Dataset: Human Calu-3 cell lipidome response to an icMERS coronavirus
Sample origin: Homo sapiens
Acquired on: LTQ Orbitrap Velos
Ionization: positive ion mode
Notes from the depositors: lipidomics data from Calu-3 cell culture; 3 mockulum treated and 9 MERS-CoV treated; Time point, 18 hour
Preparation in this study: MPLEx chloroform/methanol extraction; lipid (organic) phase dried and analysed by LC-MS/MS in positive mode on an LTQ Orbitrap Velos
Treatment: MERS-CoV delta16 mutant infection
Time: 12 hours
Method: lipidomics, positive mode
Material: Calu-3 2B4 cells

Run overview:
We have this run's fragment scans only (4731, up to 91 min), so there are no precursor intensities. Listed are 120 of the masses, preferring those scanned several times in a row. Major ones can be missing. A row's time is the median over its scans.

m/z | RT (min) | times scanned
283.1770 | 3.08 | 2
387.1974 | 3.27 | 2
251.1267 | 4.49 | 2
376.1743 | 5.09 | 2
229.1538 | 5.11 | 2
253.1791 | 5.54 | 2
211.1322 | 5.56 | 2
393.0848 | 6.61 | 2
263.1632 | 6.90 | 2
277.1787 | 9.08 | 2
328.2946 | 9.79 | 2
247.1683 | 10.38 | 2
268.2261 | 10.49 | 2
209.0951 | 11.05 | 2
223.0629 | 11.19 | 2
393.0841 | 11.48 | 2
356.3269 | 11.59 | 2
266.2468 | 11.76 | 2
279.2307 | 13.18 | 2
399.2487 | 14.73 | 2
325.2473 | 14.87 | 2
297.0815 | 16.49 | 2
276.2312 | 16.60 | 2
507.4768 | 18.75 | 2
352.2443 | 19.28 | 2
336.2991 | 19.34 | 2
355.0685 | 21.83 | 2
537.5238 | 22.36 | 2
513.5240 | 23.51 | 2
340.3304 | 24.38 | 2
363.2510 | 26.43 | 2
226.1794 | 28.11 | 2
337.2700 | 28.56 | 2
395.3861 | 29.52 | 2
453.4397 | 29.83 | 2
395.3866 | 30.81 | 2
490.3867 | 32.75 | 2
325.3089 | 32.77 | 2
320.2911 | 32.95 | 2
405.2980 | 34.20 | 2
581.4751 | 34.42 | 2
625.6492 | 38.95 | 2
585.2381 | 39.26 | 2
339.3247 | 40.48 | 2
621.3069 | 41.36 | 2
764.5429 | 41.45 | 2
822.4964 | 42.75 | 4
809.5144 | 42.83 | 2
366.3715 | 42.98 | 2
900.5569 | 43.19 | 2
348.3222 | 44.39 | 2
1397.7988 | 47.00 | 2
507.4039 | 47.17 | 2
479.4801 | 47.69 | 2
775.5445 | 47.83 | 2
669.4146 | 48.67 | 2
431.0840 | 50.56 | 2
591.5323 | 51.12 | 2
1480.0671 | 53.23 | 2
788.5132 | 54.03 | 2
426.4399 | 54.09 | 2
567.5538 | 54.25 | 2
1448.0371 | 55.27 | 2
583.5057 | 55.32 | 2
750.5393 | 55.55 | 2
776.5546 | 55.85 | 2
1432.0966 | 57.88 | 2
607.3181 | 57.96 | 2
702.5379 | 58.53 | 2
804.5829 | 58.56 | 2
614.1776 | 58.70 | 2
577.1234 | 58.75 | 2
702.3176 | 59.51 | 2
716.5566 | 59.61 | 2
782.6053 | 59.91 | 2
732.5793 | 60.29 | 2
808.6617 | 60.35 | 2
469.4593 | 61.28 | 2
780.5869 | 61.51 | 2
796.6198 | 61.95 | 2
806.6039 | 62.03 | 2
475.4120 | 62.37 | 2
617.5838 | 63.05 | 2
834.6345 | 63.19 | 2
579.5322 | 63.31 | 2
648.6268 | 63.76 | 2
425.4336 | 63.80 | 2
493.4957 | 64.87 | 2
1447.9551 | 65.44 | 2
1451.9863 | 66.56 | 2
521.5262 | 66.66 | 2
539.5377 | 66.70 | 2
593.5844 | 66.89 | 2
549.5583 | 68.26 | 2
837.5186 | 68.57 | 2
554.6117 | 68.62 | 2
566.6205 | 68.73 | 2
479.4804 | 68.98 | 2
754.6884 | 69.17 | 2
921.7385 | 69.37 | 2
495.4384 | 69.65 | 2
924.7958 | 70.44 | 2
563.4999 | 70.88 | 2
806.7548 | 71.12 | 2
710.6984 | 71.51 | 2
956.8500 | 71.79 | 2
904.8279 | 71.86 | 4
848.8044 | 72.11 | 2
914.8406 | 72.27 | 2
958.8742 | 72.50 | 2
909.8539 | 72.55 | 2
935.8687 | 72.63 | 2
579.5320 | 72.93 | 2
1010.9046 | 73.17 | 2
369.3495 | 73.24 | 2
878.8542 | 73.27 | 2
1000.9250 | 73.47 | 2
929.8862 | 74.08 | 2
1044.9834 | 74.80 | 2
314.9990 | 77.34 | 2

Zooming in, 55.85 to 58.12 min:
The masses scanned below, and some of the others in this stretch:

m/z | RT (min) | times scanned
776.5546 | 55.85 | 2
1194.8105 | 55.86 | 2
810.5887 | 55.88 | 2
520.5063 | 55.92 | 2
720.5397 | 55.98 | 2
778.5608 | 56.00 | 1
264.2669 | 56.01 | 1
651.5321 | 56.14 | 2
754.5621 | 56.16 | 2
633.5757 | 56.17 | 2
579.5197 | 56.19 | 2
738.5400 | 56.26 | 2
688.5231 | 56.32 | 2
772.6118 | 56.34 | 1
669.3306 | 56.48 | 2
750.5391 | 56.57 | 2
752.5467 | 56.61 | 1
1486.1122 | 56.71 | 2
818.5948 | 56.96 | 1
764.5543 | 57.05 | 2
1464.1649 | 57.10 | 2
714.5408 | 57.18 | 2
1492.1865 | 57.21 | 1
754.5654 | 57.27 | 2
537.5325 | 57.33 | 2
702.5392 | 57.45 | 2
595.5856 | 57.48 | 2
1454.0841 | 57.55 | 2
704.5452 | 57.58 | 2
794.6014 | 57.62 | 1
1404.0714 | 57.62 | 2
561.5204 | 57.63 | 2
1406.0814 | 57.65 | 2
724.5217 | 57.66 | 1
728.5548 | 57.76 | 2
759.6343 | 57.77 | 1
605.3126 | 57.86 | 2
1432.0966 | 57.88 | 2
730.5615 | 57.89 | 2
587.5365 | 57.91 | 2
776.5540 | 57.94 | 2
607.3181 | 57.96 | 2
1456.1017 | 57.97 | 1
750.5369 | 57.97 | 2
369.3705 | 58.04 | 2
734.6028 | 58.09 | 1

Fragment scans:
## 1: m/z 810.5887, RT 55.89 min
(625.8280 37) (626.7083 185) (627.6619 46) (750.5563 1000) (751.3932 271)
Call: Ion formula probably C44H84NNaO8P+. The selected precursor is its M+2 isotope peak. Confidence 0.61.

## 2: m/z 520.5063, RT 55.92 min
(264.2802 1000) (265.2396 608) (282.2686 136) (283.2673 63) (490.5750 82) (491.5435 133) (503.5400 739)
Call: Probably Cer 34:1;O2, C34H67NO3, as [M+H-H2O]+. A better scan would help confirm this. Confidence 0.71.

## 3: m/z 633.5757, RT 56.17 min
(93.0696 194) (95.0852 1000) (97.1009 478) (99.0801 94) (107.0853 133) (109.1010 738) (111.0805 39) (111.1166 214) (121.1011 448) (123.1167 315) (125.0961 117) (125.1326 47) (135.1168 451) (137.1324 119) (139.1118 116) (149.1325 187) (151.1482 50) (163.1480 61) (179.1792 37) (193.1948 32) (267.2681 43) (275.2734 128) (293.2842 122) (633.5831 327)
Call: Ion formula probably C41H77O4+. Confidence 0.81.
Annotated peaks: m/z 93.0696 C7H9+ | m/z 95.0852 C7H11+ | m/z 97.1009 C7H13+ | m/z 99.0801 C6H11O+ | m/z 107.0853 C8H11+ | m/z 109.1010 C8H13+ | m/z 111.1166 C8H15+ | m/z 121.1011 C9H13+ | m/z 123.1167 C9H15+ | m/z 125.0961 C8H13O+ | m/z 125.1326 C9H17+ | m/z 135.1168 C10H15+ | m/z 137.1324 C10H17+ | m/z 139.1118 C9H15O+ | m/z 149.1325 C11H17+ | m/z 151.1482 C11H19+ | m/z 163.1480 C12H19+ | m/z 267.2681 C18H35O+ | m/z 275.2734 C20H35+ | m/z 293.2842 C20H37O+ | m/z 633.5831 C41H77O4+ precursor

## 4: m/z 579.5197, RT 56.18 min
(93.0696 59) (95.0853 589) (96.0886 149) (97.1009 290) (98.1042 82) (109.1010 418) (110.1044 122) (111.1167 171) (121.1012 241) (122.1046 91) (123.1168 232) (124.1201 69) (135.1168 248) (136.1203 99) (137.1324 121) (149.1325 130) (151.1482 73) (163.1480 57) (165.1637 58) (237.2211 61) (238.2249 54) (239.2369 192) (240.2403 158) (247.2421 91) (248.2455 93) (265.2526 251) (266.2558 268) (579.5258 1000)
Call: By mass alone: 165.1637 C12H21+, 163.1480 C12H19+, 151.1482 C11H19+, 149.1325 C11H17+, 137.1324 C10H17+, 135.1168 C10H15+, 123.1168 C9H15+, 121.1012 C9H13+, 111.1167 C8H15+, 109.1010 C8H13+, 97.1009 C7H13+, 95.0853 C7H11+, 93.0696 C7H9+.

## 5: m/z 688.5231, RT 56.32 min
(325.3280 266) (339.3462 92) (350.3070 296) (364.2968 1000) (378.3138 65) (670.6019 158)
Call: Ion C38H75NO7P+, likely [M+H]+ of C38H74NO7P; structure open. A better scan would help confirm this. Confidence 0.93.
Annotated peaks: m/z 364.2968 C19H43NO3P+

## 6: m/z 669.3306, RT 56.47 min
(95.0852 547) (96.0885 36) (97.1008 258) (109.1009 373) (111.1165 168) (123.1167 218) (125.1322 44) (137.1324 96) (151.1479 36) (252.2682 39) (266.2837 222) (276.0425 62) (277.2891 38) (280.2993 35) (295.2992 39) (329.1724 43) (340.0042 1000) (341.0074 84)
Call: By mass alone: 137.1324 C10H17+, 123.1167 C9H15+, 111.1165 C8H15+, 109.1009 C8H13+, 97.1008 C7H13+, 95.0852 C7H11+.

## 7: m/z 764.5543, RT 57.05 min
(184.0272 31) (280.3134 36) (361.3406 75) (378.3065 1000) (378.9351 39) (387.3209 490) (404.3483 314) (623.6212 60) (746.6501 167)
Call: Composition C44H79NO7P+; not identified further. A better scan would help confirm this.

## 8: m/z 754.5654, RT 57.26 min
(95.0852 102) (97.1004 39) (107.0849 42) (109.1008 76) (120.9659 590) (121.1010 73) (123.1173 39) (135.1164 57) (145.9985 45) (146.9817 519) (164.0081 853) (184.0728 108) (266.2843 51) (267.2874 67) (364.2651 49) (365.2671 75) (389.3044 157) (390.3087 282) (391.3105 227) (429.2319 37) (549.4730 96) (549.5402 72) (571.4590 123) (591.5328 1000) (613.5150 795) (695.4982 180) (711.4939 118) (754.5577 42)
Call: Formula candidates: C41H82NNaO7P+ 0.22. By mass alone: 135.1164 C10H15+, 121.1010 C9H13+, 109.1008 C8H13+, 95.0852 C7H11+.

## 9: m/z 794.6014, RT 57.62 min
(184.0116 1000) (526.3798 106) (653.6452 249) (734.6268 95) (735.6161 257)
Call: Ion formula probably C46H85NO7P+. A better scan would help confirm this.

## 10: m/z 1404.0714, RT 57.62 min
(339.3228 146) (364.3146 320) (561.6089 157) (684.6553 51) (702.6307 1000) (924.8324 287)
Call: Composition C78H153N2O14P2+; not identified further. Another ion of the same compound would help confirm this. Much of the strong signal is not assigned to this ion.

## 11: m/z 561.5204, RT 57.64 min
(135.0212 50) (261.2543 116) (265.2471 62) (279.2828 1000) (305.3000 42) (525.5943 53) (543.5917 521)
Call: Ion formula probably C37H69O3+. A better scan would help confirm this. Much of the strong signal is not assigned to this ion.

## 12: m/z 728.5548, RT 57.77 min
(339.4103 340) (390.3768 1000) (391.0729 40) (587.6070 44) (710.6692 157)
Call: Composition C41H79NO7P+; not identified further. A better scan would help confirm this.

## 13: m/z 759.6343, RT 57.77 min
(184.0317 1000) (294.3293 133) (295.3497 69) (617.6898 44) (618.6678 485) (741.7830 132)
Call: Tentatively the lipid SM 38:1;O2 (C43H87N2O6P, [M+H]+). A better scan would help confirm this. Confidence 0.67.

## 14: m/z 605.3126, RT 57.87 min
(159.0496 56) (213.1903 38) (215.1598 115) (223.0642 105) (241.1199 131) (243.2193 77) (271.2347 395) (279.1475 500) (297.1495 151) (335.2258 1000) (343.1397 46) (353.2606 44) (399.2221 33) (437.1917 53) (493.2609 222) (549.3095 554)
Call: Composition C33H51O6P2+; not identified further. A better scan would help confirm this.

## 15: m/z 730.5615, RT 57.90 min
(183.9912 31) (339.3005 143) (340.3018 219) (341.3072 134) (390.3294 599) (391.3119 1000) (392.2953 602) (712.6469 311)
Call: Tentatively the lipid PE O-36:3 (C41H78NO7P, [M+H]+). The selected precursor is its M+2 isotope peak. Confidence 0.60.

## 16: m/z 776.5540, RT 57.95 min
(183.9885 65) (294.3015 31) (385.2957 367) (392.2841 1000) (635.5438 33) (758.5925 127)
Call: Ion formula probably C45H79NO7P+. A better scan would help confirm this. Confidence 0.68.

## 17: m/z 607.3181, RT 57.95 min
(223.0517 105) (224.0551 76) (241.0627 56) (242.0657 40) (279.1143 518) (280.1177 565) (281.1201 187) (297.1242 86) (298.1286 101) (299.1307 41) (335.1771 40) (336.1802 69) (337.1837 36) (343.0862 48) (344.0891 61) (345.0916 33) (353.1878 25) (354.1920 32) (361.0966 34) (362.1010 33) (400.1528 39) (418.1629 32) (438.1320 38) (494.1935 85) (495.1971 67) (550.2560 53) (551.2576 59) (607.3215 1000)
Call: Ion formula probably C33H51O6P2+. The selected precursor is its M+2 isotope peak.

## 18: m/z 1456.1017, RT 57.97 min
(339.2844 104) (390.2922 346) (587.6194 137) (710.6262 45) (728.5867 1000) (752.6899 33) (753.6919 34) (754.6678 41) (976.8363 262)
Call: Ion formula probably C82H157N2O14P2+. Another ion of the same compound would help confirm this. Much of the strong signal is not assigned to this ion.

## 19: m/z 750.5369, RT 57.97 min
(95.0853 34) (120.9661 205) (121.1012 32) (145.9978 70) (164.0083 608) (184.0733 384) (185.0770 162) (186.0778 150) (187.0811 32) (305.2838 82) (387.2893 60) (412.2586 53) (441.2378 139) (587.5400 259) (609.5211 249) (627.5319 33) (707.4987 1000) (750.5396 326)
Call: Ion formula probably C41H78NNaO7P+. A better scan would help confirm this. Confidence 0.75.
Annotated peaks: m/z 145.9978 C2H6NNaO3P+ | m/z 164.0083 C2H8NNaO4P+ | m/z 305.2838 C21H37O+ | m/z 387.2893 C25H39O3+ | m/z 412.2586 C20H40NNaO4P+ | m/z 441.2378 C21H39NaO6P+ | m/z 587.5400 C39H71O3+ loss of C2H7NNaO4P | m/z 609.5211 C39H70NaO3+ loss of C2H8NO4P | m/z 707.4987 C39H73NaO7P+ loss of C2H5N | m/z 750.5396 C41H78NNaO7P+ precursor

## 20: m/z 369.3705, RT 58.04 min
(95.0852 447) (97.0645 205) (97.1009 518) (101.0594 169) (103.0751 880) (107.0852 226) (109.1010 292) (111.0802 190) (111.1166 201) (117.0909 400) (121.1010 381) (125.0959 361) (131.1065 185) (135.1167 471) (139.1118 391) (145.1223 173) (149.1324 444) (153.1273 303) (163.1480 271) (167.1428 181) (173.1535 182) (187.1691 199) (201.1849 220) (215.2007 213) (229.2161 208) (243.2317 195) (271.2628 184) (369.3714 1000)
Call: Ion formula probably C24H49O2+. Confidence 0.89.
Annotated peaks: m/z 95.0852 C7H11+ | m/z 97.0645 C6H9O+ | m/z 97.1009 C7H13+ | m/z 101.0594 C5H9O2+ | m/z 103.0751 C5H11O2+ | m/z 107.0852 C8H11+ | m/z 109.1010 C8H13+ | m/z 111.0802 C7H11O+ | m/z 111.1166 C8H15+ | m/z 117.0909 C6H13O2+ | m/z 121.1010 C9H13+ | m/z 125.0959 C8H13O+ | m/z 131.1065 C7H15O2+ | m/z 135.1167 C10H15+ | m/z 139.1118 C9H15O+ | m/z 145.1223 C8H17O2+ | m/z 149.1324 C11H17+ | m/z 153.1273 C10H17O+ | m/z 163.1480 C12H19+ | m/z 167.1428 C11H19O+ | m/z 173.1535 C10H21O2+ loss of C14H28 | m/z 187.1691 C11H23O2+ loss of C13H26 | m/z 201.1849 C12H25O2+ loss of C12H24 | m/z 215.2007 C13H27O2+ loss of C11H22 | m/z 229.2161 C14H29O2+ loss of C10H20 | m/z 243.2317 C15H31O2+ loss of C9H18 | m/z 271.2628 C17H35O2+ loss of C7H14 | m/z 369.3714 C24H49O2+ precursor

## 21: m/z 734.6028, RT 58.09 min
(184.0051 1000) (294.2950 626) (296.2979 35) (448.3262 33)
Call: Ion formula probably C41H85NO7P+. A better scan would help confirm this. Much of the strong signal is not assigned to this ion.

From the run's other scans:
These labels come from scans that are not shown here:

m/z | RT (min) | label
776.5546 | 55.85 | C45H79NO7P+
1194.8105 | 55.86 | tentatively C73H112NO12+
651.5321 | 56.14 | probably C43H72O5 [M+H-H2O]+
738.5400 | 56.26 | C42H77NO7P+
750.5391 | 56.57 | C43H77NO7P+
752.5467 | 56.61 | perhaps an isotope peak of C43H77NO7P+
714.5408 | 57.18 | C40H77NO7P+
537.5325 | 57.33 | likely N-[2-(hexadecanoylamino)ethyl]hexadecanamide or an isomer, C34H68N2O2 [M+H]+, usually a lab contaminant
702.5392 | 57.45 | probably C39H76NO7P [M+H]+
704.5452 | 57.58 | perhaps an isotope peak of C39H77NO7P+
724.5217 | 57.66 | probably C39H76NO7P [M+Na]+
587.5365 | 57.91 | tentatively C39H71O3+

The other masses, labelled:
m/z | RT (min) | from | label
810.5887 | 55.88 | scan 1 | perhaps an isotope peak of C44H84NNaO8P+
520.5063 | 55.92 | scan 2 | likely Cer 34:1;O2, C34H67NO3 [M+H-H2O]+
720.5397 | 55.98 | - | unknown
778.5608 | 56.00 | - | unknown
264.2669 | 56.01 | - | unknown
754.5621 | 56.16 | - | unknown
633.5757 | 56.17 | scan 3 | tentatively C41H77O4+
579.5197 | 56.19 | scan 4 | unknown
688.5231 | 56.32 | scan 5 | probably C38H74NO7P [M+H]+
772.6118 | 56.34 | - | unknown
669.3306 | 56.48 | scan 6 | unknown
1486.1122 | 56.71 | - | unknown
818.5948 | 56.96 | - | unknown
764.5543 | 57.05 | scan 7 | probably C44H79NO7P+
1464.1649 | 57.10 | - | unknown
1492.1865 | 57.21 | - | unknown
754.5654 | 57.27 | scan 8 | unknown
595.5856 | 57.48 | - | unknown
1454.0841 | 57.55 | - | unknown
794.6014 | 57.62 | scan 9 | tentatively C46H85NO7P+
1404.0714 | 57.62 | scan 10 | probably C78H153N2O14P2+ (the spectrum may be mixed)
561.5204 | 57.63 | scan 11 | tentatively C37H69O3+ (the spectrum may be mixed)
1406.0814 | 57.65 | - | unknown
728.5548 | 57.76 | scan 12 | probably C41H79NO7P+
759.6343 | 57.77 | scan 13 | tentatively SM 38:1;O2, C43H87N2O6P [M+H]+
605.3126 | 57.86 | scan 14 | probably C33H51O6P2+
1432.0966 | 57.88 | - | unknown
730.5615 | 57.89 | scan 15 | perhaps an isotope peak of C41H79NO7P+
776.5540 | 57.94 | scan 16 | tentatively C45H79NO7P+
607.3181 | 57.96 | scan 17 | perhaps an isotope peak of C33H51O6P2+
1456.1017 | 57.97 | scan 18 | tentatively C82H157N2O14P2+ (the spectrum may be mixed)
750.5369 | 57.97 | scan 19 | tentatively C41H78NNaO7P+
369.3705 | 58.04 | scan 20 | tentatively C24H49O2+
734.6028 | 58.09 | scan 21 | tentatively C41H85NO7P+ (the spectrum may be mixed)